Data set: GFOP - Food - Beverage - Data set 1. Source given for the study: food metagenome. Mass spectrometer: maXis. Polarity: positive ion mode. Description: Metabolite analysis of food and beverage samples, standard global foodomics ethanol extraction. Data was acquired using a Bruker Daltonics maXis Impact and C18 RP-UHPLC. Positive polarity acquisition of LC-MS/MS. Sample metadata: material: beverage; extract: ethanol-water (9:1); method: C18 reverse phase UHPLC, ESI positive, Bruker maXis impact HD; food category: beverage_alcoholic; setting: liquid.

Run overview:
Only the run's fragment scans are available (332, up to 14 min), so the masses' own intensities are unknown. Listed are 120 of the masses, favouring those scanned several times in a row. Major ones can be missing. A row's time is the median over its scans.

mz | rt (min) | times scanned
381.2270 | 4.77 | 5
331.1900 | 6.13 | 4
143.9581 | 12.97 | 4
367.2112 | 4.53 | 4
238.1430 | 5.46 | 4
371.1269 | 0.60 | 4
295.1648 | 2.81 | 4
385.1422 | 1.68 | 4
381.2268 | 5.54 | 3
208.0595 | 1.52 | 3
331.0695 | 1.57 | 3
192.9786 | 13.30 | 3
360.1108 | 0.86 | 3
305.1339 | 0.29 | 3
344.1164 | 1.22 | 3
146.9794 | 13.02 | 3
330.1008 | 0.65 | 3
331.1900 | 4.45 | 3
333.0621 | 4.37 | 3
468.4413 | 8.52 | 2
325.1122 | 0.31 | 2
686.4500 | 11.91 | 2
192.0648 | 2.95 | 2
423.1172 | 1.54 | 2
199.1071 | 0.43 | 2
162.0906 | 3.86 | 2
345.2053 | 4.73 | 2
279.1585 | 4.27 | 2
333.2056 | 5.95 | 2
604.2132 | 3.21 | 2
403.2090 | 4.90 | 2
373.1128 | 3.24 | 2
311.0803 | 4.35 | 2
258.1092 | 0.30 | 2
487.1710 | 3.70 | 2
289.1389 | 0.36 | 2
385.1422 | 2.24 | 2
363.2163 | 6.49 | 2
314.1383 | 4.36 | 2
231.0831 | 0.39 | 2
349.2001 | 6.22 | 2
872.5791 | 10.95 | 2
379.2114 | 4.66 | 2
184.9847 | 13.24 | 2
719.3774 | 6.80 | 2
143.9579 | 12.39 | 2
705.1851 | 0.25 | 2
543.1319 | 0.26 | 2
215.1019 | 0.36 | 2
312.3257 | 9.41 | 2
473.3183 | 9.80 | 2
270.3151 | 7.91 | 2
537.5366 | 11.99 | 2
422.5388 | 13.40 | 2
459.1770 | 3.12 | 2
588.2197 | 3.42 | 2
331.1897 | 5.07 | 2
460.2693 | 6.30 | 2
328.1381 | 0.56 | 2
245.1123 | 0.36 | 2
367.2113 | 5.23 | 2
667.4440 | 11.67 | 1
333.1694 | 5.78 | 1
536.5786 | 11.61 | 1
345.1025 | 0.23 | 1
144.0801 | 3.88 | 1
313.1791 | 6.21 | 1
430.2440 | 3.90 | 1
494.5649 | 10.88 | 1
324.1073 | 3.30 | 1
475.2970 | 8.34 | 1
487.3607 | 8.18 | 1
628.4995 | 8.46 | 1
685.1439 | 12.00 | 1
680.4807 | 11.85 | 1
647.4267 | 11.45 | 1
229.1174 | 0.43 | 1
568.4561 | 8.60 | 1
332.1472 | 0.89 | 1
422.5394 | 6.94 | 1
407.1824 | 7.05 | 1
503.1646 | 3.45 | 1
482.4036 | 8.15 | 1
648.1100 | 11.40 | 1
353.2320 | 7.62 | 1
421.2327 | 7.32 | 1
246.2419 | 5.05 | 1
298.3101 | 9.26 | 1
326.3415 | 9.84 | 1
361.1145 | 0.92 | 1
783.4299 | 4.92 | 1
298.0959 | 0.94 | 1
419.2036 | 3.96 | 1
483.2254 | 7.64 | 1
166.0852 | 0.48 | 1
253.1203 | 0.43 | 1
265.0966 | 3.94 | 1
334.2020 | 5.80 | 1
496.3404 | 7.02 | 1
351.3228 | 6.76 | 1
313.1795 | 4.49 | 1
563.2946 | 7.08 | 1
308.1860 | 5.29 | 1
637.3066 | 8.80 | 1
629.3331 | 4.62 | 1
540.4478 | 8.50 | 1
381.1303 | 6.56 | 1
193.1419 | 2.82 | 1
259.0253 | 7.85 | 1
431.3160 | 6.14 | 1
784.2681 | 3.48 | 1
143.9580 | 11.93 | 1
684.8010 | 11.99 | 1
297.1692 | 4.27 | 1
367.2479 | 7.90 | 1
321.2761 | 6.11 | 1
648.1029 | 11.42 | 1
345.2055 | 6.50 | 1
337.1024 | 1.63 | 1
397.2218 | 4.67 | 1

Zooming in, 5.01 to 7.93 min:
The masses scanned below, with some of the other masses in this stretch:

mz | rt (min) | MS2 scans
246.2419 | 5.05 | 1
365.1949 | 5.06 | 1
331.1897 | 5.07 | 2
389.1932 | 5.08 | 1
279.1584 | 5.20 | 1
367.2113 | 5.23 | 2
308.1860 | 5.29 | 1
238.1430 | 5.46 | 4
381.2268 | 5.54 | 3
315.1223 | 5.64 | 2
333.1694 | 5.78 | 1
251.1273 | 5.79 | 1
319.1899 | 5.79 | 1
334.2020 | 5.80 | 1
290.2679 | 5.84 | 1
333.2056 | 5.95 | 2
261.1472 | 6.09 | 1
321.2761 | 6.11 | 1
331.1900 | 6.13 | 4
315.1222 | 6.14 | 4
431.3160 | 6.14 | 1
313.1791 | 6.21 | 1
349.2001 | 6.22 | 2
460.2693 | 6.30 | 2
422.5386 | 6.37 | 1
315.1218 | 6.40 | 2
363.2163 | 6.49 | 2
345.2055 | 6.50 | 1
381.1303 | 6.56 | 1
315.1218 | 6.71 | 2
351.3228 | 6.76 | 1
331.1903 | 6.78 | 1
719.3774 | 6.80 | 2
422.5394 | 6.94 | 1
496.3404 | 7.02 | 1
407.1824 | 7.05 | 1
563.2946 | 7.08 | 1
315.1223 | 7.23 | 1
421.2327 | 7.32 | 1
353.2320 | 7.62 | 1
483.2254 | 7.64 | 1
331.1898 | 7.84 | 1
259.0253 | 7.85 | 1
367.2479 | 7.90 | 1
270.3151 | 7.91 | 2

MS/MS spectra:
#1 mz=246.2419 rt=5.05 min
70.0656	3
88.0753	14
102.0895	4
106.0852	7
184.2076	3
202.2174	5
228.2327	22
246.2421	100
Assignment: The ion is C14H32NO2+. A better scan would help confirm this.

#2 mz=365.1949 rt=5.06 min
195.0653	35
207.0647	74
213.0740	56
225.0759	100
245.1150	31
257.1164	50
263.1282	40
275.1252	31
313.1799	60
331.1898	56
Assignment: Best ion formula, uncertain: C20H29O6+.
Peaks: 195.0653 C10H11O4+ loss of C10H18O2 | 207.0647 C11H11O4+ loss of C9H18O2 | 213.0740 C10H13O5+ loss of C10H16O | 225.0759 C11H13O5+ loss of C9H16O | 245.1150 C15H17O3+ loss of C5H12O3 | 275.1252 C16H19O4+ loss of C4H10O2

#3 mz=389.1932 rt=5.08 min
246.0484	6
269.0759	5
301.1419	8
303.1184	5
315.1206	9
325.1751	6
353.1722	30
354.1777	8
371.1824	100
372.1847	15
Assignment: Best ion formula, uncertain: C20H30NaO6+.
Peaks: 301.1419 C18H21O4+ | 303.1184 C15H20NaO5+ loss of C5H10O | 325.1751 C19H26NaO3+ loss of CH2O2 + H2O | 371.1824 C20H28NaO5+ loss of H2O

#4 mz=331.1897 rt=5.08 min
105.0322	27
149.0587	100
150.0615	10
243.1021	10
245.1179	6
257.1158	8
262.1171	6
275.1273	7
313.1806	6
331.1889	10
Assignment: Best ion formula, uncertain: C20H27O4+.
Peaks: 105.0322 C7H5O+ | 149.0587 C9H9O2+ loss of C11H18O2 | 257.1158 C16H17O3+ loss of C4H10O | 275.1273 C16H19O4+ loss of C4H8 | 331.1889 C20H27O4+ precursor

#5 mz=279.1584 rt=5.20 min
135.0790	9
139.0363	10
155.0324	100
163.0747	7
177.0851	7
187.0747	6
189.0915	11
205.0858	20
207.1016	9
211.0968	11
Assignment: Likely formula C16H22O4 ([M+H]+, ion C16H23O4+).
Peaks: 135.0790 C9H11O+ loss of C7H12O3 | 155.0324 C7H7O4+ loss of C9H16 | 163.0747 C10H11O2+ loss of C6H12O2 | 205.0858 C12H13O3+ loss of C4H10O | 207.1016 C12H15O3+ loss of C4H8O
Candidates for C16H22O4 [M+H]+, with the chance of each: CC(C)=CCC1=C(O)C(O)(CC=C(C)C)C(=O)CC1=O (49%) | something else (51%)

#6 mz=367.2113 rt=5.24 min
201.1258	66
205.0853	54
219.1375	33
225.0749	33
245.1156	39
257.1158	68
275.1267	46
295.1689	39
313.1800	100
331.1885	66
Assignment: Likely formula C20H30O6 ([M+H]+, ion C20H31O6+).
Peaks: 201.1258 C14H17O+ loss of C6H14O5 | 205.0853 C12H13O3+ loss of C8H18O3 | 219.1375 C14H19O2+ loss of C6H12O4 | 225.0749 C11H13O5+ loss of C9H18O | 295.1689 C20H23O2+ | 313.1800 C20H25O3+ loss of 3 H2O | 331.1885 C20H27O4+ loss of 2 H2O

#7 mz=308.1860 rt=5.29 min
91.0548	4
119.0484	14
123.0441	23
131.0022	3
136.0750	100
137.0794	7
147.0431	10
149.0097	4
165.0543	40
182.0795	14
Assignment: Putatively Tyr-C8:0 (C17H25NO4, [M+H]+): CCCCCCCC(=O)NC(Cc1ccc(O)cc1)C(=O)O. (Organic acids and derivatives > Carboxylic acids and derivatives).
Peaks: 119.0484 C8H7O+ loss of C9H19NO3 | 123.0441 C7H7O2+ loss of C10H19NO2 | 136.0750 C8H10NO+ tyrosine immonium | 147.0431 C9H7O2+ loss of C8H19NO2 | 165.0543 C9H9O3+ loss of C8H17NO | 182.0795 C9H12NO3+ loss of C8H14O

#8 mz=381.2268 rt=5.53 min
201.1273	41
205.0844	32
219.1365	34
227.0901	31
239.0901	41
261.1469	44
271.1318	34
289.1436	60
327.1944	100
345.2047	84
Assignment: Likely formula C21H32O6 ([M+H]+, ion C21H33O6+).
Peaks: 201.1273 C14H17O+ loss of C7H16O5 | 205.0844 C12H13O3+ loss of C9H20O3 | 219.1365 C14H19O2+ loss of C7H14O4 | 227.0901 C11H15O5+ loss of C10H18O | 239.0901 C12H15O5+ loss of C9H18O | 261.1469 C16H21O3+ loss of C5H12O3 | 327.1944 C21H27O3+ loss of 3 H2O | 345.2047 C21H29O4+ loss of 2 H2O
Candidates for C21H32O6 [M+H]+, with the chance of each: CC(C)CC(=O)C1=C(O)C2(O)C(CC3C(C)(C)C(C(C)(C)O)CC32O)C1=O (12%) | CC(C)=CCC1C(=O)C(C(=O)CC(C)C)=C(O)C1(O)C(=O)CCC(C)(C)O (in silico) (5%) | something else (83%)

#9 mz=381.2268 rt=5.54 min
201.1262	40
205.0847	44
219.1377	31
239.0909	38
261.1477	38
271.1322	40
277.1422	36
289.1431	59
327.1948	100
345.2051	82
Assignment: Likely formula C21H32O6 ([M+H]+, ion C21H33O6+).
Peaks: 201.1262 C14H17O+ loss of C7H16O5 | 205.0847 C12H13O3+ loss of C9H20O3 | 219.1377 C14H19O2+ loss of C7H14O4 | 239.0909 C12H15O5+ loss of C9H18O | 261.1477 C16H21O3+ loss of C5H12O3 | 277.1422 C16H21O4+ loss of C5H12O2 | 327.1948 C21H27O3+ loss of 3 H2O | 345.2051 C21H29O4+ loss of 2 H2O
Candidates for C21H32O6 [M+H]+, with the chance of each: CC(C)CC(=O)C1=C(O)C2(O)C(CC3C(C)(C)C(C(C)(C)O)CC32O)C1=O (12%) | CC(C)=CCC1C(=O)C(C(=O)CC(C)C)=C(O)C1(O)C(=O)CCC(C)(C)O (in silico) (5%) | something else (83%)

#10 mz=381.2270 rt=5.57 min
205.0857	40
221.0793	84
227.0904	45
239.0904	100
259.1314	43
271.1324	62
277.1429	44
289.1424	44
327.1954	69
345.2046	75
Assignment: Likely formula C21H32O6 ([M+H]+, ion C21H33O6+).
Peaks: 205.0857 C12H13O3+ loss of C9H20O3 | 221.0793 C12H13O4+ loss of C9H20O2 | 227.0904 C11H15O5+ loss of C10H18O | 239.0904 C12H15O5+ loss of C9H18O | 277.1429 C16H21O4+ loss of C5H12O2 | 327.1954 C21H27O3+ loss of 3 H2O | 345.2046 C21H29O4+ loss of 2 H2O

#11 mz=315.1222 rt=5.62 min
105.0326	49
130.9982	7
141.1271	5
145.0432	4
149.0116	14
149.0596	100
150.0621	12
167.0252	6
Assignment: [M+H]+ of C18H18O5: Diethylene glycol dibenzoate, O=C(OCCOCCOC(=O)c1ccccc1)c1ccccc1, or an isomer much like it.
Peaks: 105.0326 C7H5O+ | 149.0596 C9H9O2+ loss of C9H10O3
Candidates for C18H18O5 [M+H]+, with the chance of each: Diethylene glycol dibenzoate, O=C(OCCOCCOC(=O)c1ccccc1)c1ccccc1 (41%) | something else (59%)

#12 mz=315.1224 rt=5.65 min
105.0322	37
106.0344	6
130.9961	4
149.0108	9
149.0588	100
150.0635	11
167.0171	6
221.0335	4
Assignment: [M+H]+ of C18H18O5: Diethylene glycol dibenzoate, O=C(OCCOCCOC(=O)c1ccccc1)c1ccccc1, or an isomer much like it.
Peaks: 105.0322 C7H5O+ | 130.9961 C4H3O5+ loss of C14H16 | 149.0588 C9H9O2+ loss of C9H10O3
Candidates for C18H18O5 [M+H]+, with the chance of each: Diethylene glycol dibenzoate, O=C(OCCOCCOC(=O)c1ccccc1)c1ccccc1 (41%) | something else (59%)

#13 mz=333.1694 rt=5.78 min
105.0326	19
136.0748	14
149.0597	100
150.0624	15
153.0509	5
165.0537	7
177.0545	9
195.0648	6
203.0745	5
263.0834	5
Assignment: Best ion formula, uncertain: C19H25O5+.
Peaks: 105.0326 C7H5O+ | 149.0597 C9H9O2+ loss of C10H16O3 | 165.0537 C9H9O3+ loss of C10H16O2 | 177.0545 C10H9O3+ loss of C9H16O2 | 195.0648 C10H11O4+ loss of C9H14O

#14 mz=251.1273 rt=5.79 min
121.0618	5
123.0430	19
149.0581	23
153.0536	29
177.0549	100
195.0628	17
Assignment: Best ion formula, uncertain: C14H19O4+. A better scan would help confirm this.

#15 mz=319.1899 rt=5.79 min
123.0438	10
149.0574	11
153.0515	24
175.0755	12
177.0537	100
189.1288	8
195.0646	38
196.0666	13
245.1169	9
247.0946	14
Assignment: Likely formula C19H26O4 ([M+H]+, ion C19H27O4+).
Peaks: 123.0438 C7H7O2+ loss of C12H20O2 | 175.0755 C11H11O2+ loss of C8H16O2 | 177.0537 C10H9O3+ loss of C9H18O | 195.0646 C10H11O4+ loss of C9H16 | 245.1169 C15H17O3+ loss of C4H10O | 247.0946 C14H15O4+ loss of C5H12

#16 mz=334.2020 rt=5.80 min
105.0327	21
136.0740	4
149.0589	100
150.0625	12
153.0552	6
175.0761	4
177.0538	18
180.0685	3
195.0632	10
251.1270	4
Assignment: Best ion formula, uncertain: C19H28NO4+. Another ion of the same compound would help confirm this.
Peaks: 105.0327 C7H5O+ | 136.0740 C8H10NO+ loss of C11H18O3 | 149.0589 C9H9O2+ loss of C10H19NO2 | 177.0538 C10H9O3+ loss of C9H19NO | 195.0632 C10H11O4+ loss of C9H17N

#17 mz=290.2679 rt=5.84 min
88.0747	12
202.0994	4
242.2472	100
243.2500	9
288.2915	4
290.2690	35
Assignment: The ion is C16H36NO3+.
Peaks: 88.0747 C4H10NO+ | 242.2472 C15H32NO+ loss of CH4O2 | 290.2690 C16H36NO3+ precursor

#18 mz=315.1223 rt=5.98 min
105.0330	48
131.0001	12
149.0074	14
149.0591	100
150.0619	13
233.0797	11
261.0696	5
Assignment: [M+H]+ of C18H18O5: Diethylene glycol dibenzoate, O=C(OCCOCCOC(=O)c1ccccc1)c1ccccc1, or an isomer much like it.
Peaks: 105.0330 C7H5O+ | 149.0591 C9H9O2+ loss of C9H10O3 | 233.0797 C13H13O4+ loss of C5H6O
Candidates for C18H18O5 [M+H]+, with the chance of each: Diethylene glycol dibenzoate, O=C(OCCOCCOC(=O)c1ccccc1)c1ccccc1 (41%) | something else (59%)

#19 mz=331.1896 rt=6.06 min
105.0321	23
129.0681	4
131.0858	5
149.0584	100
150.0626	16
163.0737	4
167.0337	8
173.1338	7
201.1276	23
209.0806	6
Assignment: The ion is C20H27O4+.
Peaks: 105.0321 C7H5O+ | 131.0858 C10H11+ | 149.0584 C9H9O2+ loss of C11H18O2 | 167.0337 C8H7O4+ loss of C12H20 | 209.0806 C11H13O4+ loss of C9H14

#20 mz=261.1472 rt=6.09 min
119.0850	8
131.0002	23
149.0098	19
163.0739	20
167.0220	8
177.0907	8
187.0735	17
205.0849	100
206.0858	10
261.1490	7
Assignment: Best ion formula, uncertain: C16H21O3+. The call may need more than this one scan.
Peaks: 119.0850 C9H11+ loss of C7H10O3 | 163.0739 C10H11O2+ loss of C6H10O | 177.0907 C11H13O2+ loss of C5H8O | 187.0735 C12H11O2+ loss of C4H10O | 205.0849 C12H13O3+ loss of C4H8 | 261.1490 C16H21O3+ precursor

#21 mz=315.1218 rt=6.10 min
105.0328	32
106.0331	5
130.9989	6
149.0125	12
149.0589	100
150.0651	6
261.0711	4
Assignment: [M+H]+ of C18H18O5: Diethylene glycol dibenzoate, O=C(OCCOCCOC(=O)c1ccccc1)c1ccccc1, or an isomer much like it.
Peaks: 105.0328 C7H5O+ | 149.0589 C9H9O2+ loss of C9H10O3
Candidates for C18H18O5 [M+H]+, with the chance of each: Diethylene glycol dibenzoate, O=C(OCCOCCOC(=O)c1ccccc1)c1ccccc1 (41%) | something else (59%)

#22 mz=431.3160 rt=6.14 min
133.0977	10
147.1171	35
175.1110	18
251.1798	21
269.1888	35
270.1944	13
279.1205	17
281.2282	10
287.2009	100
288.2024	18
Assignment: Unknown.

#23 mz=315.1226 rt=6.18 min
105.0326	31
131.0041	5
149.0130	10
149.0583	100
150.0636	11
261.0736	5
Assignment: [M+H]+ of C18H18O5: Diethylene glycol dibenzoate, O=C(OCCOCCOC(=O)c1ccccc1)c1ccccc1, or an isomer much like it.
Peaks: 105.0326 C7H5O+ | 149.0583 C9H9O2+ loss of C9H10O3 | 261.0736 C14H13O5+ loss of C4H6
Candidates for C18H18O5 [M+H]+, with the chance of each: Diethylene glycol dibenzoate, O=C(OCCOCCOC(=O)c1ccccc1)c1ccccc1 (41%) | something else (59%)

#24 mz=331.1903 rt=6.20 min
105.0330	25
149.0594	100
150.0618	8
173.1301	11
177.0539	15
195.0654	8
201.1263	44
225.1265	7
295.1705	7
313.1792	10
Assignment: The ion is C20H27O4+.
Peaks: 105.0330 C7H5O+ | 149.0594 C9H9O2+ loss of C11H18O2 | 177.0539 C10H9O3+ loss of C10H18O | 201.1263 C14H17O+ loss of C6H10O3 | 225.1265 C16H17O+ loss of C4H10O3 | 313.1792 C20H25O3+ loss of H2O

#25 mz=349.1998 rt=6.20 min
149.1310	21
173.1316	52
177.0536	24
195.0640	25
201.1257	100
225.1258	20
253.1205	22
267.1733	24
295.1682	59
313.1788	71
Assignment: Likely formula C20H28O5 ([M+H]+, ion C20H29O5+).
Peaks: 149.1310 C11H17+ | 173.1316 C13H17+ loss of C7H12O5 | 177.0536 C10H9O3+ loss of C10H20O2 | 195.0640 C10H11O4+ loss of C10H18O | 201.1257 C14H17O+ loss of C6H12O4 | 253.1205 C17H17O2+ | 267.1733 C19H23O+ | 295.1682 C20H23O2+ loss of 3 H2O | 313.1788 C20H25O3+ loss of 2 H2O
Candidates for C20H28O5 [M+H]+, with the chance of each: Isocohumulone, CC(C)=CCC(=O)C1(O)C(O)=C(C(=O)C(C)C)C(=O)C1CC=C(C)C (32%) | CC(C)=CCC12CC(C(C)(C)O)C(C(=O)C(C(=O)C(C)C)=C1O)C2=O (8%) | something else (60%)

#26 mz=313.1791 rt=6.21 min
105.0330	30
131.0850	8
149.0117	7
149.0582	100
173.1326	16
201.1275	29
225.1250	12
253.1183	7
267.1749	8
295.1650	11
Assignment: Appears at about the same time as scan 25, and together they fit one molecule, C20H28O5, as [M+H]+ there and [M+H-2H2O]+ here. That would make the ion C20H25O3+.
Peaks: 105.0330 C7H5O+ | 131.0850 C10H11+ loss of C10H14O3 | 149.0582 C9H9O2+ loss of C11H16O | 173.1326 C13H17+ loss of C7H8O3 | 201.1275 C14H17O+ loss of C6H8O2 | 225.1250 C16H17O+ loss of C4H8O2

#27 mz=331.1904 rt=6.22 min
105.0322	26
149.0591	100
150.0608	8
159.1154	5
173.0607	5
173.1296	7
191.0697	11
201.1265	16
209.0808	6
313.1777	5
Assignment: The ion is C20H27O4+.
Peaks: 105.0322 C7H5O+ | 149.0591 C9H9O2+ loss of C11H18O2 | 159.1154 C12H15+ loss of C8H12O4 | 191.0697 C11H11O3+ loss of C9H16O | 201.1265 C14H17O+ loss of C6H10O3 | 209.0808 C11H13O4+ loss of C9H14 | 313.1777 C20H25O3+ loss of H2O

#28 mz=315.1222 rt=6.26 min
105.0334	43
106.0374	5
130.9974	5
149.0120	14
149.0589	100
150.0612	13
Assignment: [M+H]+ of C18H18O5: Diethylene glycol dibenzoate, O=C(OCCOCCOC(=O)c1ccccc1)c1ccccc1, or an isomer much like it.
Peaks: 105.0334 C7H5O+ | 130.9974 C4H3O5+ loss of C14H16 | 149.0589 C9H9O2+ loss of C9H10O3
Candidates for C18H18O5 [M+H]+, with the chance of each: Diethylene glycol dibenzoate, O=C(OCCOCCOC(=O)c1ccccc1)c1ccccc1 (41%) | something else (59%)

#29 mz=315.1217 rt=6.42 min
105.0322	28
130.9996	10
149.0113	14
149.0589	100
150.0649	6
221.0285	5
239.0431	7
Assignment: [M+H]+ of C18H18O5: Diethylene glycol dibenzoate, O=C(OCCOCCOC(=O)c1ccccc1)c1ccccc1, or an isomer much like it.
Peaks: 105.0322 C7H5O+ | 149.0589 C9H9O2+ loss of C9H10O3
Candidates for C18H18O5 [M+H]+, with the chance of each: Diethylene glycol dibenzoate, O=C(OCCOCCOC(=O)c1ccccc1)c1ccccc1 (41%) | something else (59%)

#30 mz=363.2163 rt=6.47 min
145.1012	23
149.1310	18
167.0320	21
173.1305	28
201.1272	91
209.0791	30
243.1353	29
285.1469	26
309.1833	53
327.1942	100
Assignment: Likely formula C21H30O5 ([M+H]+, ion C21H31O5+).
Peaks: 145.1012 C11H13+ | 149.1310 C11H17+ | 167.0320 C8H7O4+ loss of C13H24O | 173.1305 C13H17+ loss of C8H14O5 | 201.1272 C14H17O+ loss of C7H14O4 | 209.0791 C11H13O4+ loss of C10H18O | 243.1353 C16H19O2+ loss of C5H12O3 | 285.1469 C18H21O3+ | 309.1833 C21H25O2+ loss of 3 H2O | 327.1942 C21H27O3+ loss of 2 H2O
Candidates for C21H30O5 [M+H]+, with the chance of each: C=C(C)C1CC2(O)C(CC3C(=O)C(C(=O)CC(C)C)=C(O)C32O)C1(C)C (10%) | something else (90%)

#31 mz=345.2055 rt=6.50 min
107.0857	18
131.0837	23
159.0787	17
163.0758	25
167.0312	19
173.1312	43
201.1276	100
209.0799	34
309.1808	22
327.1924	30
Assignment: Appears at about the same time as scan 30, and together they fit one molecule, C21H30O5, as [M+H]+ there and [M+H-H2O]+ here. Going by this scan only: Mass differences fit H2O to 327.1924. By mass alone: 173.1312 C13H17+, 107.0857 C8H11+.

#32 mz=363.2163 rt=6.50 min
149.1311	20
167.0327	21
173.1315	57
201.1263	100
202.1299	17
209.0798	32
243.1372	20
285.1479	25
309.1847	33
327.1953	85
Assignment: Likely formula C21H30O5 ([M+H]+, ion C21H31O5+).
Peaks: 149.1311 C11H17+ | 167.0327 C8H7O4+ loss of C13H24O | 173.1315 C13H17+ loss of C8H14O5 | 201.1263 C14H17O+ loss of C7H14O4 | 209.0798 C11H13O4+ loss of C10H18O | 243.1372 C16H19O2+ loss of C5H12O3 | 285.1479 C18H21O3+ | 309.1847 C21H25O2+ loss of 3 H2O | 327.1953 C21H27O3+ loss of 2 H2O
Candidates for C21H30O5 [M+H]+, with the chance of each: C=C(C)C1CC2(O)C(CC3C(=O)C(C(=O)CC(C)C)=C(O)C32O)C1(C)C (10%) | something else (90%)

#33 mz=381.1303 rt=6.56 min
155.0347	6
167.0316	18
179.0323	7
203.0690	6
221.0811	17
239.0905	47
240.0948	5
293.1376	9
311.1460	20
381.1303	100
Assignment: Best ion formula, uncertain: C20H22NaO6+. A better scan would help confirm this.
Peaks: 179.0323 C9H7O4+ | 203.0690 C12H11O3+ loss of C8H11NaO3 | 239.0905 C12H15O5+ loss of C8H7NaO | 293.1376 C16H21O5+ loss of C4HNaO | 381.1303 C20H22NaO6+ precursor

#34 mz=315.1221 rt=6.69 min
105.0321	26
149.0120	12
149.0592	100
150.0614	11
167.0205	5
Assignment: [M+H]+ of C18H18O5: Diethylene glycol dibenzoate, O=C(OCCOCCOC(=O)c1ccccc1)c1ccccc1, or an isomer much like it.
Peaks: 105.0321 C7H5O+ | 149.0592 C9H9O2+ loss of C9H10O3
Candidates for C18H18O5 [M+H]+, with the chance of each: Diethylene glycol dibenzoate, O=C(OCCOCCOC(=O)c1ccccc1)c1ccccc1 (41%) | something else (59%)

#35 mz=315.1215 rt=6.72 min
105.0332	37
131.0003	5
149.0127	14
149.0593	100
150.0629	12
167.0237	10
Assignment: [M+H]+ of C18H18O5: Diethylene glycol dibenzoate, O=C(OCCOCCOC(=O)c1ccccc1)c1ccccc1, or an isomer much like it.
Peaks: 105.0332 C7H5O+ | 149.0593 C9H9O2+ loss of C9H10O3
Candidates for C18H18O5 [M+H]+, with the chance of each: Diethylene glycol dibenzoate, O=C(OCCOCCOC(=O)c1ccccc1)c1ccccc1 (41%) | something else (59%)

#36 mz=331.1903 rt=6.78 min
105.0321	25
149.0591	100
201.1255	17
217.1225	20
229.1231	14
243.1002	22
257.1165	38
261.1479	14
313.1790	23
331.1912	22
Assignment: Likely formula C20H26O4 ([M+H]+, ion C20H27O4+).
Peaks: 105.0321 C7H5O+ | 149.0591 C9H9O2+ loss of C11H18O2 | 201.1255 C14H17O+ loss of C6H10O3 | 243.1002 C15H15O3+ loss of C5H12O | 257.1165 C16H17O3+ loss of C4H10O | 261.1479 C16H21O3+ loss of C4H6O | 313.1790 C20H25O3+ loss of H2O | 331.1912 C20H27O4+ precursor
Candidates for C20H26O4 [M+H]+, with the chance of each: CCC(=O)C1=C(O)C(C)(CC=C(C)C)C2=C(C=CC(C)(C)O2)C1=O (36%) | CC(C)=CCC1C(=O)C(C(=O)C(C)C)=C(O)C2=C1OC(C)(C)C=C2 (4%) | something else (60%)

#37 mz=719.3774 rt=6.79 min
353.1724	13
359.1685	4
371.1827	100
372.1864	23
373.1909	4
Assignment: Best ion formula, uncertain: C40H56NaO10+. Class: Prenol lipids.

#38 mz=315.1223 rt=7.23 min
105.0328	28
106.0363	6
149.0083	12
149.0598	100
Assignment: Likely Diethylene glycol dibenzoate, O=C(OCCOCCOC(=O)c1ccccc1)c1ccccc1 (C18H18O5, [M+H]+).
Peaks: 105.0328 C7H5O+ benzoyl | 149.0598 C9H9O2+ loss of C9H10O3
Candidates for C18H18O5 [M+H]+, with the chance of each: Diethylene glycol dibenzoate, O=C(OCCOCCOC(=O)c1ccccc1)c1ccccc1 (80%) | something else (20%)

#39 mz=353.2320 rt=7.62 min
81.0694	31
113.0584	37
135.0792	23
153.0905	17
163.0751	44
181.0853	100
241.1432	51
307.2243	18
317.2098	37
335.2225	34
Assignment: The ion is C20H33O5+.
Peaks: 81.0694 C6H9+ | 113.0584 C6H9O2+ | 135.0792 C9H11O+ | 153.0905 C9H13O2+ | 163.0751 C10H11O2+ loss of C10H22O3 | 181.0853 C10H13O3+ loss of C10H20O2 | 241.1432 C13H21O4+ loss of C7H12O | 307.2243 C19H31O3+ loss of CH2O2 | 317.2098 C20H29O3+ loss of 2 H2O

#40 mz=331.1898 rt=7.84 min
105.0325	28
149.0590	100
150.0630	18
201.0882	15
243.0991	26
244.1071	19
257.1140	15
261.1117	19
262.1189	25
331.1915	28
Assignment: Best ion formula, uncertain: C20H27O4+. May be an in-source fragment.
Peaks: 105.0325 C7H5O+ | 149.0590 C9H9O2+ loss of C11H18O2 | 243.0991 C15H15O3+ loss of C5H12O | 244.1071 C15H16O3+• | 261.1117 C15H17O4+ loss of C5H10 | 262.1189 C15H18O4+• | 331.1915 C20H27O4+ precursor

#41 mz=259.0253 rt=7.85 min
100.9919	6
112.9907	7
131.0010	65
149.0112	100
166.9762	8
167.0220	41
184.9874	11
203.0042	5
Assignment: Reads as metal adduct ion.

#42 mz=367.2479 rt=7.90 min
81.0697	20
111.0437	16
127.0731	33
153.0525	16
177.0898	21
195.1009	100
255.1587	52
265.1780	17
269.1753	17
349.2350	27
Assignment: Likely formula C21H34O5 ([M+H]+, ion C21H35O5+).
Peaks: 81.0697 C6H9+ | 111.0437 C6H7O2+ | 177.0898 C11H13O2+ loss of C10H22O3 | 195.1009 C11H15O3+ loss of C10H20O2 | 255.1587 C14H23O4+ loss of C7H12O | 265.1780 C16H25O3+ loss of C5H10O2 | 349.2350 C21H33O4+ loss of H2O
Candidates for C21H34O5 [M+H]+, with the chance of each: CC(C)CCC(=O)C1(O)C(O)=C(C(=O)CC(C)C)C(=O)C1CCC(C)C (21%) | CCC(C)C(=O)C1=C(O)C(CCC(C)C)=C(O)C(O)(CCC(C)C)C1=O (16%) | CC(C)CCC1C(=O)C(C(=O)CC(C)C)=C(O)C(O)(CCC(C)C)C1=O (5%) | CCC(C)C(=O)C1=C(O)C(O)(C(=O)CCC(C)C)C(CCC(C)C)C1=O (in silico) (3%) | something else (55%)

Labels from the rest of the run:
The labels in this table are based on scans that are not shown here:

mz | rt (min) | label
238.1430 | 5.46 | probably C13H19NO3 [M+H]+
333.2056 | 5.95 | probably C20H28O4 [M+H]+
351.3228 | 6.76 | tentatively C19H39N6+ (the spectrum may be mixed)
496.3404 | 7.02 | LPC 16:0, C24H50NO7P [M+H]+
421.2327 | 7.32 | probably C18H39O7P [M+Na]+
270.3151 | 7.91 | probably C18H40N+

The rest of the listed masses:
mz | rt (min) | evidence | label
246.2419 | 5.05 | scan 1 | probably C14H32NO2+
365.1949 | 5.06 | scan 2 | tentatively C20H29O6+
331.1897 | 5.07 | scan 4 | tentatively C20H27O4+
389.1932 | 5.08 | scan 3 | tentatively C20H30NaO6+
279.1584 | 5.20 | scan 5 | probably C16H22O4 [M+H]+
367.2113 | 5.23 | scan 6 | probably C20H30O6 [M+H]+
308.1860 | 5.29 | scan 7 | putatively Tyr-C8:0, C17H25NO4 [M+H]+
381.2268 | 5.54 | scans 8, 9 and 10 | probably C21H32O6 [M+H]+
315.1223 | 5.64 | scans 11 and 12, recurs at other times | Diethylene glycol dibenzoate or an isomer, C18H18O5 [M+H]+, usually a lab contaminant (perhaps background, or a peak's tail)
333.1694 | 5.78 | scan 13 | tentatively C19H25O5+
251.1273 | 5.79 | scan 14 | tentatively C14H19O4+
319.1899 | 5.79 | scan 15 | probably C19H26O4 [M+H]+
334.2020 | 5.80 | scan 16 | tentatively C19H28NO4+
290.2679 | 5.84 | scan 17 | C16H36NO3+
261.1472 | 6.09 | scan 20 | tentatively C16H21O3+
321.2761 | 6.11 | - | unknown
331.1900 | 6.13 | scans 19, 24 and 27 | C20H27O4+
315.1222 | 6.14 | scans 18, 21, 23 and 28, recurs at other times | Diethylene glycol dibenzoate or an isomer, C18H18O5 [M+H]+, usually a lab contaminant (perhaps background, or a peak's tail)
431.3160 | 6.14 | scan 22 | unknown
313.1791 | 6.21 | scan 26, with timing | probably [M+H-2H2O]+ of the molecule that gives 349.2001 (C20H28O5)
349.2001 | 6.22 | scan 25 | probably C20H28O5 [M+H]+
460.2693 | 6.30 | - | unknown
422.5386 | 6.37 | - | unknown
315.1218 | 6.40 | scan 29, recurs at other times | Diethylene glycol dibenzoate or an isomer, C18H18O5 [M+H]+, usually a lab contaminant (perhaps background, or a peak's tail)
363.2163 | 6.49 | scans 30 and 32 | probably C21H30O5 [M+H]+
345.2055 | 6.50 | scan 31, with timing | probably [M+H-H2O]+ of the molecule that gives 363.2163 (C21H30O5)
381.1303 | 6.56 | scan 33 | tentatively C20H22NaO6+
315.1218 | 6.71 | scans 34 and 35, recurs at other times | Diethylene glycol dibenzoate or an isomer, C18H18O5 [M+H]+, usually a lab contaminant (perhaps background, or a peak's tail)
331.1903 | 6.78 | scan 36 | probably C20H26O4 [M+H]+
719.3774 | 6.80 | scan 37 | tentatively C40H56NaO10+
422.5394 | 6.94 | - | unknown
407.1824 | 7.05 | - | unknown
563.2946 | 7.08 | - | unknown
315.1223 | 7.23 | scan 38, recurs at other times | likely Diethylene glycol dibenzoate, C18H18O5 [M+H]+, usually a lab contaminant (perhaps background, or a peak's tail)
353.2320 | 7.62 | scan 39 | C20H33O5+
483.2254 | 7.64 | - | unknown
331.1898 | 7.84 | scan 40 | tentatively C20H27O4+
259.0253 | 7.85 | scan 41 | probably a metal adduct ion
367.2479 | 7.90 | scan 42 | probably C21H34O5 [M+H]+

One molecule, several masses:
- At 6.22 min, 2 masses probably come from one molecule, C20H28O5: 349.2001 [M+H]+ and 313.1791 [M+H-2H2O]+.
- At 6.49 min, 2 masses probably come from one molecule, C21H30O5: 363.2163 [M+H]+ and 345.2055 [M+H-H2O]+.